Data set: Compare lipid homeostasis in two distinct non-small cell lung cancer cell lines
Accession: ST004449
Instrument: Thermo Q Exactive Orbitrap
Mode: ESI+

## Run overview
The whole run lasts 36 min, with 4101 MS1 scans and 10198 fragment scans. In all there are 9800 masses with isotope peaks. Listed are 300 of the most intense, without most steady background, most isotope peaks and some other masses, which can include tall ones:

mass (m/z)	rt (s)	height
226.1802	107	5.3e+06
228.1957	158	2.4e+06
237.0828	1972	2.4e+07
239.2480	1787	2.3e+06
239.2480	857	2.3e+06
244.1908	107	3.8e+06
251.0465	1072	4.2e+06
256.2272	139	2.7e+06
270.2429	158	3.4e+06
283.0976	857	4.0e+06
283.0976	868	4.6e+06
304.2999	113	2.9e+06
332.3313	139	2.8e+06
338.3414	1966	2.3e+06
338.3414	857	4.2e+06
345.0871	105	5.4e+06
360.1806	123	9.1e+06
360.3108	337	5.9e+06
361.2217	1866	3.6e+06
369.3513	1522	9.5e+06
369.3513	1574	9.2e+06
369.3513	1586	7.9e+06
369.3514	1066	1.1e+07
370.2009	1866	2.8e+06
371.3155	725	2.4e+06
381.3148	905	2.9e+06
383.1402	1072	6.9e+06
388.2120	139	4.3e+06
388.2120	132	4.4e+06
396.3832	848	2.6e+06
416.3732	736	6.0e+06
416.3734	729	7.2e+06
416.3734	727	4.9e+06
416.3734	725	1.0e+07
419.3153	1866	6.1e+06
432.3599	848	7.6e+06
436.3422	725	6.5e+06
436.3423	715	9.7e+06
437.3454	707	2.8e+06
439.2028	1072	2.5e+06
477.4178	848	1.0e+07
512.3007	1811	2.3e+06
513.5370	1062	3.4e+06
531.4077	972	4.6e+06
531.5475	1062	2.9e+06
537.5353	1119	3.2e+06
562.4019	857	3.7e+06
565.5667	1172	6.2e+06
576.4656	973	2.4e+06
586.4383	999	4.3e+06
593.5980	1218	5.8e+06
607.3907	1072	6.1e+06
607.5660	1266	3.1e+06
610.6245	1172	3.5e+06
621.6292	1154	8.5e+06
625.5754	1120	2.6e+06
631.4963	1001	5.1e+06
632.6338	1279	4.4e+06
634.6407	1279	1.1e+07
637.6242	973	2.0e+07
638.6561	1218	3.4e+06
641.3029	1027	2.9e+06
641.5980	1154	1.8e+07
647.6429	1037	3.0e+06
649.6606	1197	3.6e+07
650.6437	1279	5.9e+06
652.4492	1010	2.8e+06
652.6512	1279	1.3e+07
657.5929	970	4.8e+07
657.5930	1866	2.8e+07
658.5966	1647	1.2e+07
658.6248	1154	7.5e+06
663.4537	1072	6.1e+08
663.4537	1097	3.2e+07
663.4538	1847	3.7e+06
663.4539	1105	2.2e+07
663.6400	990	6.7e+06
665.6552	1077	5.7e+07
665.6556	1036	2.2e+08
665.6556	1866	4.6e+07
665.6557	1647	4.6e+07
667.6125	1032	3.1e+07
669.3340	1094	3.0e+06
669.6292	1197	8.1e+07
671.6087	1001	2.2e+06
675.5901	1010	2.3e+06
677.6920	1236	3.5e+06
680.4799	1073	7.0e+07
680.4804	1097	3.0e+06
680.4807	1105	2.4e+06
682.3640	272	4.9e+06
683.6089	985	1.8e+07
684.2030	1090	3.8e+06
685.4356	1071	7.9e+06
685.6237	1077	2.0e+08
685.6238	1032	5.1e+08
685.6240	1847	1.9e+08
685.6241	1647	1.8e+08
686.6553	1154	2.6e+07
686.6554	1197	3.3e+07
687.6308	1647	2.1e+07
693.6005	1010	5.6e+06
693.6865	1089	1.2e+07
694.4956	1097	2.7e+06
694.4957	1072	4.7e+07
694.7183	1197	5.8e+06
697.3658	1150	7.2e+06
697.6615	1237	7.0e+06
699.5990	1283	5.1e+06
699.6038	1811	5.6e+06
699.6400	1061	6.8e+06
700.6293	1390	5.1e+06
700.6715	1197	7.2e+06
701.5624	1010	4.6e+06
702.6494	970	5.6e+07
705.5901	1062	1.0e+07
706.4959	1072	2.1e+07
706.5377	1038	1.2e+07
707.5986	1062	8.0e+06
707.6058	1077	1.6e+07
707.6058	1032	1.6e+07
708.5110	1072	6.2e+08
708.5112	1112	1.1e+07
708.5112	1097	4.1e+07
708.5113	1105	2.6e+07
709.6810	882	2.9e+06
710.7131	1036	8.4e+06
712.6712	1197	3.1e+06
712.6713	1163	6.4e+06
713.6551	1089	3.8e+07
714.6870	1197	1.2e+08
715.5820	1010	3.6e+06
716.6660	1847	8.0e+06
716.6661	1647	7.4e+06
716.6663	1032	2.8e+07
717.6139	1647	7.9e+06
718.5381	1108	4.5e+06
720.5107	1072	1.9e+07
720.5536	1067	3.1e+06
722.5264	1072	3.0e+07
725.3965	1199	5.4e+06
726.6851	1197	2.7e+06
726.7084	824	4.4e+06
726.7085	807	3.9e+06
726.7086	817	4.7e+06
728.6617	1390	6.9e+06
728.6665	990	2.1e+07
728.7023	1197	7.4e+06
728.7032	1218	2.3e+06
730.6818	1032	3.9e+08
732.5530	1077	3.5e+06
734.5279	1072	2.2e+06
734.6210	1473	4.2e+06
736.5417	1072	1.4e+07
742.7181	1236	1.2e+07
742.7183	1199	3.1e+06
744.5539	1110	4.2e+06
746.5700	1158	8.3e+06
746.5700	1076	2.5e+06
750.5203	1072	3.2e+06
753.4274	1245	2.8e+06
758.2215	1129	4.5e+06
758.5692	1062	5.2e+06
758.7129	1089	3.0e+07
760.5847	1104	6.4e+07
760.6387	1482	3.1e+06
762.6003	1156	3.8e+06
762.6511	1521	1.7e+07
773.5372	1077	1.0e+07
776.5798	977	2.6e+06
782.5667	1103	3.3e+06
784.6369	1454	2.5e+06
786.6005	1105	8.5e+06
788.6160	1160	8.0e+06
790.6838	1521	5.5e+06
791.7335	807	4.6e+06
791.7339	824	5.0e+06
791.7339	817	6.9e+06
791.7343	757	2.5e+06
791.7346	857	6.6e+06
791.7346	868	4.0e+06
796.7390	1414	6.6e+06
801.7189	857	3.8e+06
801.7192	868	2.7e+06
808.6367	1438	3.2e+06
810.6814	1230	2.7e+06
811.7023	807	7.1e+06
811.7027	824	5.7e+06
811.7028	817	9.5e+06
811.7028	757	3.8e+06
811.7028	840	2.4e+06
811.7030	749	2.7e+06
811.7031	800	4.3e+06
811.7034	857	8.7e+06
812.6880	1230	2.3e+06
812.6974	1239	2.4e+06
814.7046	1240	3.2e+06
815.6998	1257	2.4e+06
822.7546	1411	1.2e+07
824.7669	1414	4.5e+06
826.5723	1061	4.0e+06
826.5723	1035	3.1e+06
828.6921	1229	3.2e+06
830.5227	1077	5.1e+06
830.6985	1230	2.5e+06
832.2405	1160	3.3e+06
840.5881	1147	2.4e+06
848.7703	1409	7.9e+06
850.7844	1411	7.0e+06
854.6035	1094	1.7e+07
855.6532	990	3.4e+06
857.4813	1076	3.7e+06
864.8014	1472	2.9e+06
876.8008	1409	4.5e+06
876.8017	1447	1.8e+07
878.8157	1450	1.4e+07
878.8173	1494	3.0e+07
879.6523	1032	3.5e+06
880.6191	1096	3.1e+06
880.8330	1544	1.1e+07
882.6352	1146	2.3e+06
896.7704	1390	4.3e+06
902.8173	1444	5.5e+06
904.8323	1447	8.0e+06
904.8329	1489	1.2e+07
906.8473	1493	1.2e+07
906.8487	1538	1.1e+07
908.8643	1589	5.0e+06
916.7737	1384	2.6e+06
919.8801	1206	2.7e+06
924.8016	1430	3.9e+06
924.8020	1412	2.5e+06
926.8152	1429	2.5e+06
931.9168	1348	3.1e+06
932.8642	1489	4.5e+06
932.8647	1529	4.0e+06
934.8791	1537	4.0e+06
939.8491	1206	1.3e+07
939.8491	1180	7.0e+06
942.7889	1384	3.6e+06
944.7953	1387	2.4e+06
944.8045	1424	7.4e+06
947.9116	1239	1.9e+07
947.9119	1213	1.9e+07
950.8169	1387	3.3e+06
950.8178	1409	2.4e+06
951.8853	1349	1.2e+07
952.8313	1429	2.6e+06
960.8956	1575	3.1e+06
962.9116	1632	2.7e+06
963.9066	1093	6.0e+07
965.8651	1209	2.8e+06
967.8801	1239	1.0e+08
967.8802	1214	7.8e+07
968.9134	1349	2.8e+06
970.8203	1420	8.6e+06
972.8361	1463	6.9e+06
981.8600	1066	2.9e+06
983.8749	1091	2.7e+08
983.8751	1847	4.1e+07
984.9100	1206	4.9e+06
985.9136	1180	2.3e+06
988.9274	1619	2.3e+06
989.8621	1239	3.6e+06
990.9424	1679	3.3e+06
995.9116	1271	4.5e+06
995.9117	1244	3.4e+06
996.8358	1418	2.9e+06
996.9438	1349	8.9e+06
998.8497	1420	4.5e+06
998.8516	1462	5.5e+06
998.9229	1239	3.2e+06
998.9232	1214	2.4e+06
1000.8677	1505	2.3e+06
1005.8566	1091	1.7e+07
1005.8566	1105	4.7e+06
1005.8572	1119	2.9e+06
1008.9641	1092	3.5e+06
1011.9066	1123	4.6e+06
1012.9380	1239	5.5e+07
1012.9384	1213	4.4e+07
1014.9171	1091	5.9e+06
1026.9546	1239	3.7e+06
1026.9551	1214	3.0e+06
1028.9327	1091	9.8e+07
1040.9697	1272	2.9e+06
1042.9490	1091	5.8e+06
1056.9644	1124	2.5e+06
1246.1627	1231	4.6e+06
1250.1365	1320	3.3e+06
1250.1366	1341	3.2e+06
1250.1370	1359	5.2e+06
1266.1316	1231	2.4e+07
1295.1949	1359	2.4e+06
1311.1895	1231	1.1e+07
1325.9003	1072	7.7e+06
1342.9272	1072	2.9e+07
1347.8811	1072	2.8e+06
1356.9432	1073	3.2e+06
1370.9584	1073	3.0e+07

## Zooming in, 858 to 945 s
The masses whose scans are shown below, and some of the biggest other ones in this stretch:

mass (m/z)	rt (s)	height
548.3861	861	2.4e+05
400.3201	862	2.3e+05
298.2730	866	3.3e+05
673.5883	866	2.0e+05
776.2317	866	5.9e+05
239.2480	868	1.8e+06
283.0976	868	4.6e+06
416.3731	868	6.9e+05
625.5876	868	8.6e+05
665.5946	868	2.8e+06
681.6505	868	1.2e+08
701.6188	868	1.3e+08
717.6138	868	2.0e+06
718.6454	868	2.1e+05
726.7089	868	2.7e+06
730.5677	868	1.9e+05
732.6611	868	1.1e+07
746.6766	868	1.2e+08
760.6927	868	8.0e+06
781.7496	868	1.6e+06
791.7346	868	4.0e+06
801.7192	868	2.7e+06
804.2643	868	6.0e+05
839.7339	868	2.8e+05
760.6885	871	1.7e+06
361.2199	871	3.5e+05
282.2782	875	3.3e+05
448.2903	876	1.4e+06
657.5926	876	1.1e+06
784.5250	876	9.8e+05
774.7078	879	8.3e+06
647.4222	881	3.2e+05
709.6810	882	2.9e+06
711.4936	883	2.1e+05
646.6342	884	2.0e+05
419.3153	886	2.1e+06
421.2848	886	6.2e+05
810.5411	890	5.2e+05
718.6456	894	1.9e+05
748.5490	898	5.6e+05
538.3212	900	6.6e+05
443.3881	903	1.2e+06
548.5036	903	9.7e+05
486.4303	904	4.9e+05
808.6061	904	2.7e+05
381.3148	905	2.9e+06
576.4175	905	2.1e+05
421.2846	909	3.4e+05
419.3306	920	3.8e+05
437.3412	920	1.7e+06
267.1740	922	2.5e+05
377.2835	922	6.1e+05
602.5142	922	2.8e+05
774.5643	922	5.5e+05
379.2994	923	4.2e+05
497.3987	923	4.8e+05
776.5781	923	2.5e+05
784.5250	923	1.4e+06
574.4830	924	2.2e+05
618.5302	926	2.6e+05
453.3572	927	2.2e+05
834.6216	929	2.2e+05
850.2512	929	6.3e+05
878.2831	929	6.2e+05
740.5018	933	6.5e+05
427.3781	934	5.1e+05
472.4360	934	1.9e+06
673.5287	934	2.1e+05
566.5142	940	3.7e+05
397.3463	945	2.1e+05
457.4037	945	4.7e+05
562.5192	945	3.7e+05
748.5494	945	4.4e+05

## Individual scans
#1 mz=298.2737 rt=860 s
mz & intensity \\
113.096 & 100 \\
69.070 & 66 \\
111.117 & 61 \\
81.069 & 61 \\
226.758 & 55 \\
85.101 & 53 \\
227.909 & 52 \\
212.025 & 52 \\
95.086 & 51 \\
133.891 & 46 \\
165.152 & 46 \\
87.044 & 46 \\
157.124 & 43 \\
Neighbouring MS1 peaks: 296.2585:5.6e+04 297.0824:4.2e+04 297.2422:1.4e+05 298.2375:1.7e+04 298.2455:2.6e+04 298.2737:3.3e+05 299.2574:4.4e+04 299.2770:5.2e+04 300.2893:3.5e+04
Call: Composition C18H36NO2+; not identified further.
Peak assignments:
- 69.070 C5H9+
- 81.069 C6H9+
- 85.101 C6H13+
- 87.044 C4H7O2+
- 95.086 C7H11+
- 111.117 C8H15+
- 113.096 C7H13O+

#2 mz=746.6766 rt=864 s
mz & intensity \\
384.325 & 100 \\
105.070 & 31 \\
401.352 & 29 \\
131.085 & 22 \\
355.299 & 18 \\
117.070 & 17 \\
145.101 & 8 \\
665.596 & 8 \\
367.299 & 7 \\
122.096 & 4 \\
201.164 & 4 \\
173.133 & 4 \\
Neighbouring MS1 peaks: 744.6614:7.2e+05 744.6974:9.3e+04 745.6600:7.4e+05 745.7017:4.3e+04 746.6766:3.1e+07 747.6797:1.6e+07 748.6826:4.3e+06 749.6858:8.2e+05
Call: Low-mass fragments fit 145.101 C11H13+, 131.085 C10H11+, 117.070 C9H9+, 105.070 C8H9+. Ranked ion formulas (unconfirmed): C46H88N3O4+, score 0.42.

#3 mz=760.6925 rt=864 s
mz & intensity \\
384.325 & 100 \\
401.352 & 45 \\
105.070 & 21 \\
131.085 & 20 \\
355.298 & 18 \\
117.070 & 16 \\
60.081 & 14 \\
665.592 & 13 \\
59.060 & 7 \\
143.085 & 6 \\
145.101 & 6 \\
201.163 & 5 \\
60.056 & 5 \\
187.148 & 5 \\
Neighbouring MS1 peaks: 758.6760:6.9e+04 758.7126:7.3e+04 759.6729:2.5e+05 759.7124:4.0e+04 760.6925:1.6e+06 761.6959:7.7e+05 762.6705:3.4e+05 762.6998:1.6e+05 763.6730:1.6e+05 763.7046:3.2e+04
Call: Low-mass fragments fit 145.101 C11H13+, 143.085 C11H11+, 131.085 C10H11+, 117.070 C9H9+, 105.070 C8H9+, 60.081 C3H10N+, 59.060 C2H7N2+.

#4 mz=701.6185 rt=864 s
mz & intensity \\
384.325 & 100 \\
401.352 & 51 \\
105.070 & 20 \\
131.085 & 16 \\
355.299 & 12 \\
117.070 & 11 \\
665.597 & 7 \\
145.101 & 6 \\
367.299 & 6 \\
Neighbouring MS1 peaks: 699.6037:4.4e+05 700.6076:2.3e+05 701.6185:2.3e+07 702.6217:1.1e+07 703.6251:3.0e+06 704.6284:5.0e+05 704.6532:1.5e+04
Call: Tentatively CCCCCCC(O)CCCCCCCCCCC(=O)NCc1cccc(CNC(=O)CCCCCCCCCCC(O)CCCCCC)c1 or a related isomer (C44H80N2O4, [M+H]+). Class: Fatty Acyls.
Peak assignments:
- 105.070 C8H9+
- 117.070 C9H9+
- 131.085 C10H11+
- 145.101 C11H13+
- 355.299 C25H39O+
- 367.299 C26H39O+
- 384.325 C26H42NO+
- 401.352 C26H45N2O+
- 665.597 C44H77N2O2+ loss of 2 H2O

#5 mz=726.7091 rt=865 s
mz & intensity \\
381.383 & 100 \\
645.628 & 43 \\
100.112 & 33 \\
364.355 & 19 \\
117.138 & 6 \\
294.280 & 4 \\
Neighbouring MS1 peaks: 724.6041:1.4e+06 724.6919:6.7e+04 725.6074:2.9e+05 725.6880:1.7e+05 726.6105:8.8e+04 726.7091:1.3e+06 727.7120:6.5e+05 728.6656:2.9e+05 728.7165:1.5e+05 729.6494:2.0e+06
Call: Low-mass fragments fit 117.138 C6H17N2+, 100.112 C6H14N+.

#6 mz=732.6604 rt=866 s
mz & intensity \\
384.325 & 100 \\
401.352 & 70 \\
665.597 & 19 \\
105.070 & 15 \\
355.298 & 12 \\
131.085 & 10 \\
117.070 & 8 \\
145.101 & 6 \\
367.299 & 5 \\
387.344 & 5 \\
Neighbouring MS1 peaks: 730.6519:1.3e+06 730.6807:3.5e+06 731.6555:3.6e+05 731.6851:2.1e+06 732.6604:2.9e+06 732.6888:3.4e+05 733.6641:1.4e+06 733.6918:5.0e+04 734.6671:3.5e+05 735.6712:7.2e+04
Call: Low-mass fragments fit 145.101 C11H13+, 131.085 C10H11+, 117.070 C9H9+, 105.070 C8H9+. Ranked ion formulas (unconfirmed): C45H86N3O4+, score 0.18.

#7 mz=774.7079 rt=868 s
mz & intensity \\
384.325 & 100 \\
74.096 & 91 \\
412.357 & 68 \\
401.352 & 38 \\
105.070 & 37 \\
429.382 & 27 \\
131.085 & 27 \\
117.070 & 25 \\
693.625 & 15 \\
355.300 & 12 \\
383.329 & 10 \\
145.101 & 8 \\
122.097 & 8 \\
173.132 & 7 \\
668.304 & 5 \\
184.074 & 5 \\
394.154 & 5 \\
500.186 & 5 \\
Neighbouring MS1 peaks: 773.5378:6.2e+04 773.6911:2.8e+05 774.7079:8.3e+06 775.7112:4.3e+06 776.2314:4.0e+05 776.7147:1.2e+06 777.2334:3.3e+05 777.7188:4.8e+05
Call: Low-mass fragments fit 173.132 C13H17+, 145.101 C11H13+, 131.085 C10H11+, 122.097 C8H12N+, 117.070 C9H9+, 105.070 C8H9+, 74.096 C4H12N+.

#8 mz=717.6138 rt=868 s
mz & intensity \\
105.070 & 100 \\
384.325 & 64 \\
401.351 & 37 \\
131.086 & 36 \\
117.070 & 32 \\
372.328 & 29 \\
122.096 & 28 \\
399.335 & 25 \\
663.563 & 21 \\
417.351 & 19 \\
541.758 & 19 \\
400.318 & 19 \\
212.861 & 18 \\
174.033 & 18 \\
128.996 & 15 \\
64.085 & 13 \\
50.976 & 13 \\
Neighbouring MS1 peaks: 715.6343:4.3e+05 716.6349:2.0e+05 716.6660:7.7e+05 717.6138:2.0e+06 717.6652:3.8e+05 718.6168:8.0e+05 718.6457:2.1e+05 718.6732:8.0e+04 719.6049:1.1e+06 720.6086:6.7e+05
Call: Low-mass fragments fit 131.086 C10H11+, 122.096 C8H12N+, 117.070 C9H9+, 105.070 C8H9+.

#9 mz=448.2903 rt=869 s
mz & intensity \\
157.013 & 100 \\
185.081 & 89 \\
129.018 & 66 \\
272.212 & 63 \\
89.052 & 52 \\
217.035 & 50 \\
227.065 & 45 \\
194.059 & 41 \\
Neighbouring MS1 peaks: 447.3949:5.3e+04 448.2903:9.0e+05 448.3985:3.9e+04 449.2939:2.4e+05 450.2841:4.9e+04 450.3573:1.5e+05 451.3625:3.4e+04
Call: Ion formula probably C22H42NO8+. This scan alone may not settle the call.
Peak assignments:
- 129.018 C5H5O4+
- 157.013 C6H5O5+
- 185.081 C9H13O4+
- 272.212 C19H28O+•
Ranked candidates for C22H38O8 [M+NH4]+:
- 2-(2-hexadecanoyloxy-2-oxoethyl)-2-hydroxybutanedioic acid, CCCCCCCCCCCCCCCC(=O)OC(=O)CC(O)(CC(=O)O)C(=O)O (10%)
- 2-(2-acetyloxy-2-oxoethyl)-2-tetradecoxybutanedioic acid, CCCCCCCCCCCCCCOC(CC(=O)O)(CC(=O)OC(C)=O)C(=O)O (5%)
- something else (85%)

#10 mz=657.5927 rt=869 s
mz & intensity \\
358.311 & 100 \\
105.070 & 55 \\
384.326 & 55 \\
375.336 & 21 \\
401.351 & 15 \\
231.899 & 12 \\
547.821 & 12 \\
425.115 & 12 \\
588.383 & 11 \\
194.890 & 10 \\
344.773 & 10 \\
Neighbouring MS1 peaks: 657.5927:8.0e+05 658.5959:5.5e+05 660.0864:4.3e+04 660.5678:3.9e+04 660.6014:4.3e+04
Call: Ion formula probably C42H77N2O3+.
Peak assignments:
- 105.070 C8H9+
- 358.311 C24H40NO+
- 375.336 C24H43N2O+
- 384.326 C26H42NO+
- 401.351 C26H45N2O+

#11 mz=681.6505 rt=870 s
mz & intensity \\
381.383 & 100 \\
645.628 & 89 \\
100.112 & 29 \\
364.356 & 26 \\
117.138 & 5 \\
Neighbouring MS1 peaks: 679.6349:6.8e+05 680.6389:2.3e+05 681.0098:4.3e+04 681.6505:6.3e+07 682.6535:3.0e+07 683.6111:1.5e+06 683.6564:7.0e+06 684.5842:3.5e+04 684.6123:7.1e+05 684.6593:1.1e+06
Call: Composition C42H85N2O4+; not identified further. Class: Fatty Acyls.
Peak assignments:
- 100.112 C6H14N+
- 117.138 C6H17N2+
- 364.356 C24H46NO+
- 381.383 C24H49N2O+
- 645.628 C42H81N2O2+ loss of 2 H2O

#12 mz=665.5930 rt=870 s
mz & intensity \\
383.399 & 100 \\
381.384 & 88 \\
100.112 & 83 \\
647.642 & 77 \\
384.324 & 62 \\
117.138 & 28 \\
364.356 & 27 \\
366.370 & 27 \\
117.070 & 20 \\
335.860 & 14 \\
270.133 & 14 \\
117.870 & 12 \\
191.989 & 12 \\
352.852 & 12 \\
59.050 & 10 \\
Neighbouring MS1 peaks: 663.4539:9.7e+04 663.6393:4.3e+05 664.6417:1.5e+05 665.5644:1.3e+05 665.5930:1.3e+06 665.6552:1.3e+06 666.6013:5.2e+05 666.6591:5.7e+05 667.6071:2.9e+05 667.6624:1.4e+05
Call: Low-mass fragments fit 117.138 C6H17N2+, 117.070 C9H9+, 100.112 C6H14N+, 59.050 C3H7O+. Ranked ion formulas (unconfirmed): C39H77N4O4+, score 0.13. The spectrum may be mixed.

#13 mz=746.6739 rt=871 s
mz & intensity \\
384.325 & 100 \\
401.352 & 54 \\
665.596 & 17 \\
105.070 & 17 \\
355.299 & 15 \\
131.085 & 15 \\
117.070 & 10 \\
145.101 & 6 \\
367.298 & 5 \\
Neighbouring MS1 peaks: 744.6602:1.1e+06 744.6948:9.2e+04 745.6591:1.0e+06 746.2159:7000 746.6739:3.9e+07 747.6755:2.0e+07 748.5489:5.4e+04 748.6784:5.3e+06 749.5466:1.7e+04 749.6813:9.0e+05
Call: Low-mass fragments fit 145.101 C11H13+, 131.085 C10H11+, 117.070 C9H9+, 105.070 C8H9+. Ranked ion formulas (unconfirmed): C46H88N3O4+, score 0.20.

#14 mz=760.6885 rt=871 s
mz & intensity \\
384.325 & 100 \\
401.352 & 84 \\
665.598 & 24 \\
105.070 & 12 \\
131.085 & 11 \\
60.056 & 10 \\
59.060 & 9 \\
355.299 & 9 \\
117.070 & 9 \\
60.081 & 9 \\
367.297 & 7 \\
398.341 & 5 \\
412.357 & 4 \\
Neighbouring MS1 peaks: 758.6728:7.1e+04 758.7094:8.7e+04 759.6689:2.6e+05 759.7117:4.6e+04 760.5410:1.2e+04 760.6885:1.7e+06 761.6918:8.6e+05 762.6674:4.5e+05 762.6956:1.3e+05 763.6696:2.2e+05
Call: Low-mass fragments fit 131.085 C10H11+, 117.070 C9H9+, 105.070 C8H9+, 60.081 C3H10N+, 59.060 C2H7N2+.

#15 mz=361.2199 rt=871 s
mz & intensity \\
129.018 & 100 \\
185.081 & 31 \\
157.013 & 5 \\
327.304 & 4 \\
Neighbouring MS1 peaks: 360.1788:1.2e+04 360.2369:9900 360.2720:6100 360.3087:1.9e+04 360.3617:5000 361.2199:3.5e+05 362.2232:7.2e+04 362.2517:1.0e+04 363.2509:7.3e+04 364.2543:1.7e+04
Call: Tributyl citrate, CCCCOC(=O)CC(O)(CC(=O)OCCCC)C(=O)OCCCC or a close isomer (C18H32O7, [M+H]+). Class: Carboxylic acids and derivatives.
Peak assignments:
- 129.018 C5H5O4+
- 157.013 C6H5O5+
- 185.081 C9H13O4+
Ranked candidates for C18H32O7 [M+H]+:
- Tributyl citrate, CCCCOC(=O)CC(O)(CC(=O)OCCCC)C(=O)OCCCC (41%)
- tris(2-methylpropyl) 2-hydroxypropane-1,2,3-tricarboxylate, CC(C)COC(=O)CC(O)(CC(=O)OCC(C)C)C(=O)OCC(C)C (5%)
- something else (54%)

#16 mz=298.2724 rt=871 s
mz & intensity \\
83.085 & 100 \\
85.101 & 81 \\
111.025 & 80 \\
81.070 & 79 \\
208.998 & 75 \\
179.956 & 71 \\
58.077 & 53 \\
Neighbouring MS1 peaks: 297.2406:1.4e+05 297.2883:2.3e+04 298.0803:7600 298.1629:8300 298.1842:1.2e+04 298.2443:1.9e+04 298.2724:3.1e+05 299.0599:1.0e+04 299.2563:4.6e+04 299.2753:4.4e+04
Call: Ion formula probably C18H36NO2+. This scan alone may not settle the call.
Peak assignments:
- 81.070 C6H9+
- 83.085 C6H11+
- 85.101 C6H13+

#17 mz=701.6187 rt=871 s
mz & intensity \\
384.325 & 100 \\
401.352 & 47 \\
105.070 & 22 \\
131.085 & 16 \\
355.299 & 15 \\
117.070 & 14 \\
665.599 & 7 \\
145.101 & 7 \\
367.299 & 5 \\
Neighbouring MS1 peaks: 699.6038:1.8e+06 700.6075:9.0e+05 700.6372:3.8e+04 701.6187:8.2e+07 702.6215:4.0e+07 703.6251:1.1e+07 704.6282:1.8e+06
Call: Tentatively CCCCCCC(O)CCCCCCCCCCC(=O)NCc1cccc(CNC(=O)CCCCCCCCCCC(O)CCCCCC)c1 or a related isomer (C44H80N2O4, [M+H]+). Class: Fatty Acyls.
Peak assignments:
- 105.070 C8H9+
- 117.070 C9H9+
- 131.085 C10H11+
- 145.101 C11H13+
- 355.299 C25H39O+
- 367.299 C26H39O+
- 384.325 C26H42NO+
- 401.352 C26H45N2O+
- 665.599 C44H77N2O2+ loss of 2 H2O

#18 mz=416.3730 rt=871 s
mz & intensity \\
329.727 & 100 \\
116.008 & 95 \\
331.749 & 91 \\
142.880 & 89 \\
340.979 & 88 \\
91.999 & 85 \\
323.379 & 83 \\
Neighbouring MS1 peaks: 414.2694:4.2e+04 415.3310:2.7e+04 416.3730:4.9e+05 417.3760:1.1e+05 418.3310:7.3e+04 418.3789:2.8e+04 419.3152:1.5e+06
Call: Ion formula probably C24H50NO4+. Much of the strong signal is not assigned to this ion.

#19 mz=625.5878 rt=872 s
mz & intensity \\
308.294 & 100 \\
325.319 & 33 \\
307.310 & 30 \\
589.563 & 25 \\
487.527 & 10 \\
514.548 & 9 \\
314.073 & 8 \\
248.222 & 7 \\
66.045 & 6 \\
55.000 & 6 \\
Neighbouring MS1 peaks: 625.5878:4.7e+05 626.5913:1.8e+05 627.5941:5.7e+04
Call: Tentatively CCCCCCC(O)CCCCCCCCCCC(=O)NCCNC(=O)CCCCCCCCCCC(O)CCCCCC or a related isomer (C38H76N2O4, [M+H]+). Class: Fatty Acyls.
Peak assignments:
- 248.222 C13H30NO3+
- 307.310 C20H39N2+
- 308.294 C20H38NO+

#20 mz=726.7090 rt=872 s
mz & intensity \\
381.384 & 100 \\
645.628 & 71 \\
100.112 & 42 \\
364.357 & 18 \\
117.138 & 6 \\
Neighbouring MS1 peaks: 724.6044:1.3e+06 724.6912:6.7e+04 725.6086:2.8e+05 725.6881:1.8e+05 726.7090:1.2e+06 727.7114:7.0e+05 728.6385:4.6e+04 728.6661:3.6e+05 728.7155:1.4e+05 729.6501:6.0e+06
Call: Ion formula probably C44H92N3O4+. This ion alone may not settle the call.
Peak assignments:
- 100.112 C6H14N+
- 117.138 C6H17N2+
- 364.357 C24H46NO+
- 381.384 C24H49N2O+
- 645.628 C42H81N2O2+

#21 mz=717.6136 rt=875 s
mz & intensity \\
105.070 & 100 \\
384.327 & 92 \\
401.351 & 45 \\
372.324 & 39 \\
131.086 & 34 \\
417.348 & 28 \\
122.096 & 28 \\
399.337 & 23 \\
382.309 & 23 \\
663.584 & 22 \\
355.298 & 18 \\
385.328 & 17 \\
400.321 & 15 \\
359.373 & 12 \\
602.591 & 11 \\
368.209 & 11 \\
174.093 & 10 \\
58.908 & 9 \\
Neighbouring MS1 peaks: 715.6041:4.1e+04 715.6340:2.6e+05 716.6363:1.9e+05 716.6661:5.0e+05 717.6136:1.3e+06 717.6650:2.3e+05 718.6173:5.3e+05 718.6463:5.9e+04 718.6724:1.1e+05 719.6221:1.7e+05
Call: Low-mass fragments fit 131.086 C10H11+, 122.096 C8H12N+, 105.070 C8H9+.

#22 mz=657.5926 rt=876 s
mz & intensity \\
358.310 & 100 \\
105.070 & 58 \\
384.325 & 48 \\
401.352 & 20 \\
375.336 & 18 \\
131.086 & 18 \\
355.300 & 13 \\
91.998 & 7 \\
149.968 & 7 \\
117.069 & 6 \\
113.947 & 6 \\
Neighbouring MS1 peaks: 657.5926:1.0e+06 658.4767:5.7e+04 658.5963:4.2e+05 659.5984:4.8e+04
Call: Ion formula probably C42H77N2O3+.
Peak assignments:
- 105.070 C8H9+
- 117.069 C9H9+
- 131.086 C10H11+
- 355.300 C25H39O+
- 358.310 C24H40NO+
- 375.336 C24H43N2O+
- 384.325 C26H42NO+
- 401.352 C26H45N2O+

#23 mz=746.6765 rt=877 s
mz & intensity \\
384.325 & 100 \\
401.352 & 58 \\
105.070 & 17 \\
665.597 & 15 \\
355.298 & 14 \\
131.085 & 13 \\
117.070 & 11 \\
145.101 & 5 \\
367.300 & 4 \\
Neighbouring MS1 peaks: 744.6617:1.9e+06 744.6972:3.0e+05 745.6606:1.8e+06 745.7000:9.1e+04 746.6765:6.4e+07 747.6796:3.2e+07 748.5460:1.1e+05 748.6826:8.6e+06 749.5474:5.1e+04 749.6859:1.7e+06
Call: Low-mass fragments fit 131.085 C10H11+, 117.070 C9H9+, 105.070 C8H9+. Ranked ion formulas (unconfirmed): C46H88N3O4+, score 0.42.

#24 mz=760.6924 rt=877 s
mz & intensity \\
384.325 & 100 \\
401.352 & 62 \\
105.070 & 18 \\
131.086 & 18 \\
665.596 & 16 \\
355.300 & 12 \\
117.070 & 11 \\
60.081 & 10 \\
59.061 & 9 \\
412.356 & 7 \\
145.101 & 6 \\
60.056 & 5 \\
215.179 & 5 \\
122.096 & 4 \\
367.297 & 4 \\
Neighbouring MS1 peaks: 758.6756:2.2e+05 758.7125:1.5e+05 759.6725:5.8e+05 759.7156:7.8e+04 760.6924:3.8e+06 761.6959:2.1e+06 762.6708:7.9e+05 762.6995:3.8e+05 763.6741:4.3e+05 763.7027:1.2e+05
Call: Low-mass fragments fit 145.101 C11H13+, 131.086 C10H11+, 117.070 C9H9+, 105.070 C8H9+, 60.081 C3H10N+, 59.061 C2H7N2+.

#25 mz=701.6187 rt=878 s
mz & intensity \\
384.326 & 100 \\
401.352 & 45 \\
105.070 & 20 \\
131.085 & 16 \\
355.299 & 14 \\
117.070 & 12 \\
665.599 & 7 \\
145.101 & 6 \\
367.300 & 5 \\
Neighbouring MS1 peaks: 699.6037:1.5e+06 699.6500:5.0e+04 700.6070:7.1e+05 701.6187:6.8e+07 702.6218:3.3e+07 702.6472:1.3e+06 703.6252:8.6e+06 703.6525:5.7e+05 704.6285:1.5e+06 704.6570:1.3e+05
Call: Tentatively CCCCCCC(O)CCCCCCCCCCC(=O)NCc1cccc(CNC(=O)CCCCCCCCCCC(O)CCCCCC)c1 or a related isomer (C44H80N2O4, [M+H]+). Class: Fatty Acyls.
Peak assignments:
- 105.070 C8H9+
- 117.070 C9H9+
- 131.085 C10H11+
- 145.101 C11H13+
- 355.299 C25H39O+
- 367.300 C26H39O+
- 384.326 C26H42NO+
- 401.352 C26H45N2O+
- 665.599 C44H77N2O2+ loss of 2 H2O

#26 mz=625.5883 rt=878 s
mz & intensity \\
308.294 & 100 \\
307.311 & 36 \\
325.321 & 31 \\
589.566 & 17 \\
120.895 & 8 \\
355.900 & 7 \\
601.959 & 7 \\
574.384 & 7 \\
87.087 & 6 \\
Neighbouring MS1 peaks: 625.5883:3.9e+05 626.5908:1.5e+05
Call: Tentatively CCCCCCC(O)CCCCCCCCCCC(=O)NCCNC(=O)CCCCCCCCCCC(O)CCCCCC or a related isomer (C38H76N2O4, [M+H]+). Class: Fatty Acyls.
Peak assignments:
- 307.311 C20H39N2+
- 308.294 C20H38NO+
- 325.321 C20H41N2O+
- 589.566 C38H73N2O2+ loss of 2 H2O

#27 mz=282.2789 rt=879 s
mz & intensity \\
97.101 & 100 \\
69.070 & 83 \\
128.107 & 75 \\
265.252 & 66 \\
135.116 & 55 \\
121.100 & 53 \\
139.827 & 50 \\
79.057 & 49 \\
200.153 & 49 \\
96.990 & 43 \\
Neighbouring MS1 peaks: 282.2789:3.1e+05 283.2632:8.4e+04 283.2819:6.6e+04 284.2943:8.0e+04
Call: Tentatively the lipid FA 18:1 amide (C18H35NO, [M+H]+).
Peak assignments:
- 69.070 C5H9+
- 97.101 C7H13+
- 121.100 C9H13+
- 128.107 C7H14NO+
- 135.116 C10H15+
- 265.252 C18H33O+ loss of NH3

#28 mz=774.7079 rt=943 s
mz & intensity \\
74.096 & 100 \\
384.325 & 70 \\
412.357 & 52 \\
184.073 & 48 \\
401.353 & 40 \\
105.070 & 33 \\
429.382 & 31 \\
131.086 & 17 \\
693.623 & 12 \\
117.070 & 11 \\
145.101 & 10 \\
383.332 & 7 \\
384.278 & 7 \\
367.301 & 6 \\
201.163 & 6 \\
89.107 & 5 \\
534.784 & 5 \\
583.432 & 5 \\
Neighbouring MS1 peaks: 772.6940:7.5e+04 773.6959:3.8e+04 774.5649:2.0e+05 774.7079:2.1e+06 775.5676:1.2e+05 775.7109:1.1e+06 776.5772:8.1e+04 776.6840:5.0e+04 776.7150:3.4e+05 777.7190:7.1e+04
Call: Low-mass fragments fit 145.101 C11H13+, 131.086 C10H11+, 117.070 C9H9+, 105.070 C8H9+, 89.107 C4H13N2+, 74.096 C4H12N+.

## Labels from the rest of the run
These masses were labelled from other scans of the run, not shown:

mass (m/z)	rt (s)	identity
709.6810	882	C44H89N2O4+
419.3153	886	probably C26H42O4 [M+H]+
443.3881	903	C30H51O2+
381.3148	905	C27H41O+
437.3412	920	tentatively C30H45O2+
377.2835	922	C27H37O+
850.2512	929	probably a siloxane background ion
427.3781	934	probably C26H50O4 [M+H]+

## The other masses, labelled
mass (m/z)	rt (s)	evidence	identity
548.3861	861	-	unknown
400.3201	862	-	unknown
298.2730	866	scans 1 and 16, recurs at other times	C18H36NO2+ (perhaps background, or a peak's tail)
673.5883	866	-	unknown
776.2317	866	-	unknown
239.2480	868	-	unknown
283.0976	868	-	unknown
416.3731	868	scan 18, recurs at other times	tentatively C24H50NO4+ (the spectrum may be mixed) (perhaps background, or a peak's tail)
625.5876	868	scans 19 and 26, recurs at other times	tentatively CCCCCCC(O)CCCCCCCCCCC(=O)NCCNC(=O)CCCCCCCCCCC(O)CCCCCC or an isomer, C38H76N2O4 [M+H]+, usually a lab contaminant (perhaps background, or a peak's tail)
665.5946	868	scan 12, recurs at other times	unknown (perhaps background, or a peak's tail)
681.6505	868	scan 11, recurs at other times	C42H85N2O4+ (perhaps background, or a peak's tail)
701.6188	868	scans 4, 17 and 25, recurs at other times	tentatively CCCCCCC(O)CCCCCCCCCCC(=O)NCc1cccc(CNC(=O)CCCCCCCCCCC(O)CCCCCC)c1 or an isomer, C44H80N2O4 [M+H]+, usually a lab contaminant (perhaps background, or a peak's tail)
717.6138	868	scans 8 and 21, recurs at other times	unknown (perhaps background, or a peak's tail)
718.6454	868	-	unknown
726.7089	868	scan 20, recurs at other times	tentatively C44H92N3O4+ (perhaps background, or a peak's tail)
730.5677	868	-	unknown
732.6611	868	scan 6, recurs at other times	unknown (perhaps background, or a peak's tail)
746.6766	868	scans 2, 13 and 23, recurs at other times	unknown (perhaps background, or a peak's tail)
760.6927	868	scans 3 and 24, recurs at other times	unknown (perhaps background, or a peak's tail)
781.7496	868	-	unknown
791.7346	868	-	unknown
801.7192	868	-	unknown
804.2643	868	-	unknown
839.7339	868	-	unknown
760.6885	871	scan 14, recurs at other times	unknown (perhaps background, or a peak's tail)
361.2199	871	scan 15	Tributyl citrate or an isomer, C18H32O7 [M+H]+, usually a lab contaminant
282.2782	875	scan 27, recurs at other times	tentatively FA 18:1 amide, C18H35NO [M+H]+, usually a lab contaminant (perhaps background, or a peak's tail)
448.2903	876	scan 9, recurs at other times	tentatively C22H42NO8+ (perhaps background, or a peak's tail)
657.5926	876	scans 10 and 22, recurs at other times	tentatively C42H77N2O3+ (perhaps background, or a peak's tail)
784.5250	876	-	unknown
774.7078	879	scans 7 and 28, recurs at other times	unknown (perhaps background, or a peak's tail)
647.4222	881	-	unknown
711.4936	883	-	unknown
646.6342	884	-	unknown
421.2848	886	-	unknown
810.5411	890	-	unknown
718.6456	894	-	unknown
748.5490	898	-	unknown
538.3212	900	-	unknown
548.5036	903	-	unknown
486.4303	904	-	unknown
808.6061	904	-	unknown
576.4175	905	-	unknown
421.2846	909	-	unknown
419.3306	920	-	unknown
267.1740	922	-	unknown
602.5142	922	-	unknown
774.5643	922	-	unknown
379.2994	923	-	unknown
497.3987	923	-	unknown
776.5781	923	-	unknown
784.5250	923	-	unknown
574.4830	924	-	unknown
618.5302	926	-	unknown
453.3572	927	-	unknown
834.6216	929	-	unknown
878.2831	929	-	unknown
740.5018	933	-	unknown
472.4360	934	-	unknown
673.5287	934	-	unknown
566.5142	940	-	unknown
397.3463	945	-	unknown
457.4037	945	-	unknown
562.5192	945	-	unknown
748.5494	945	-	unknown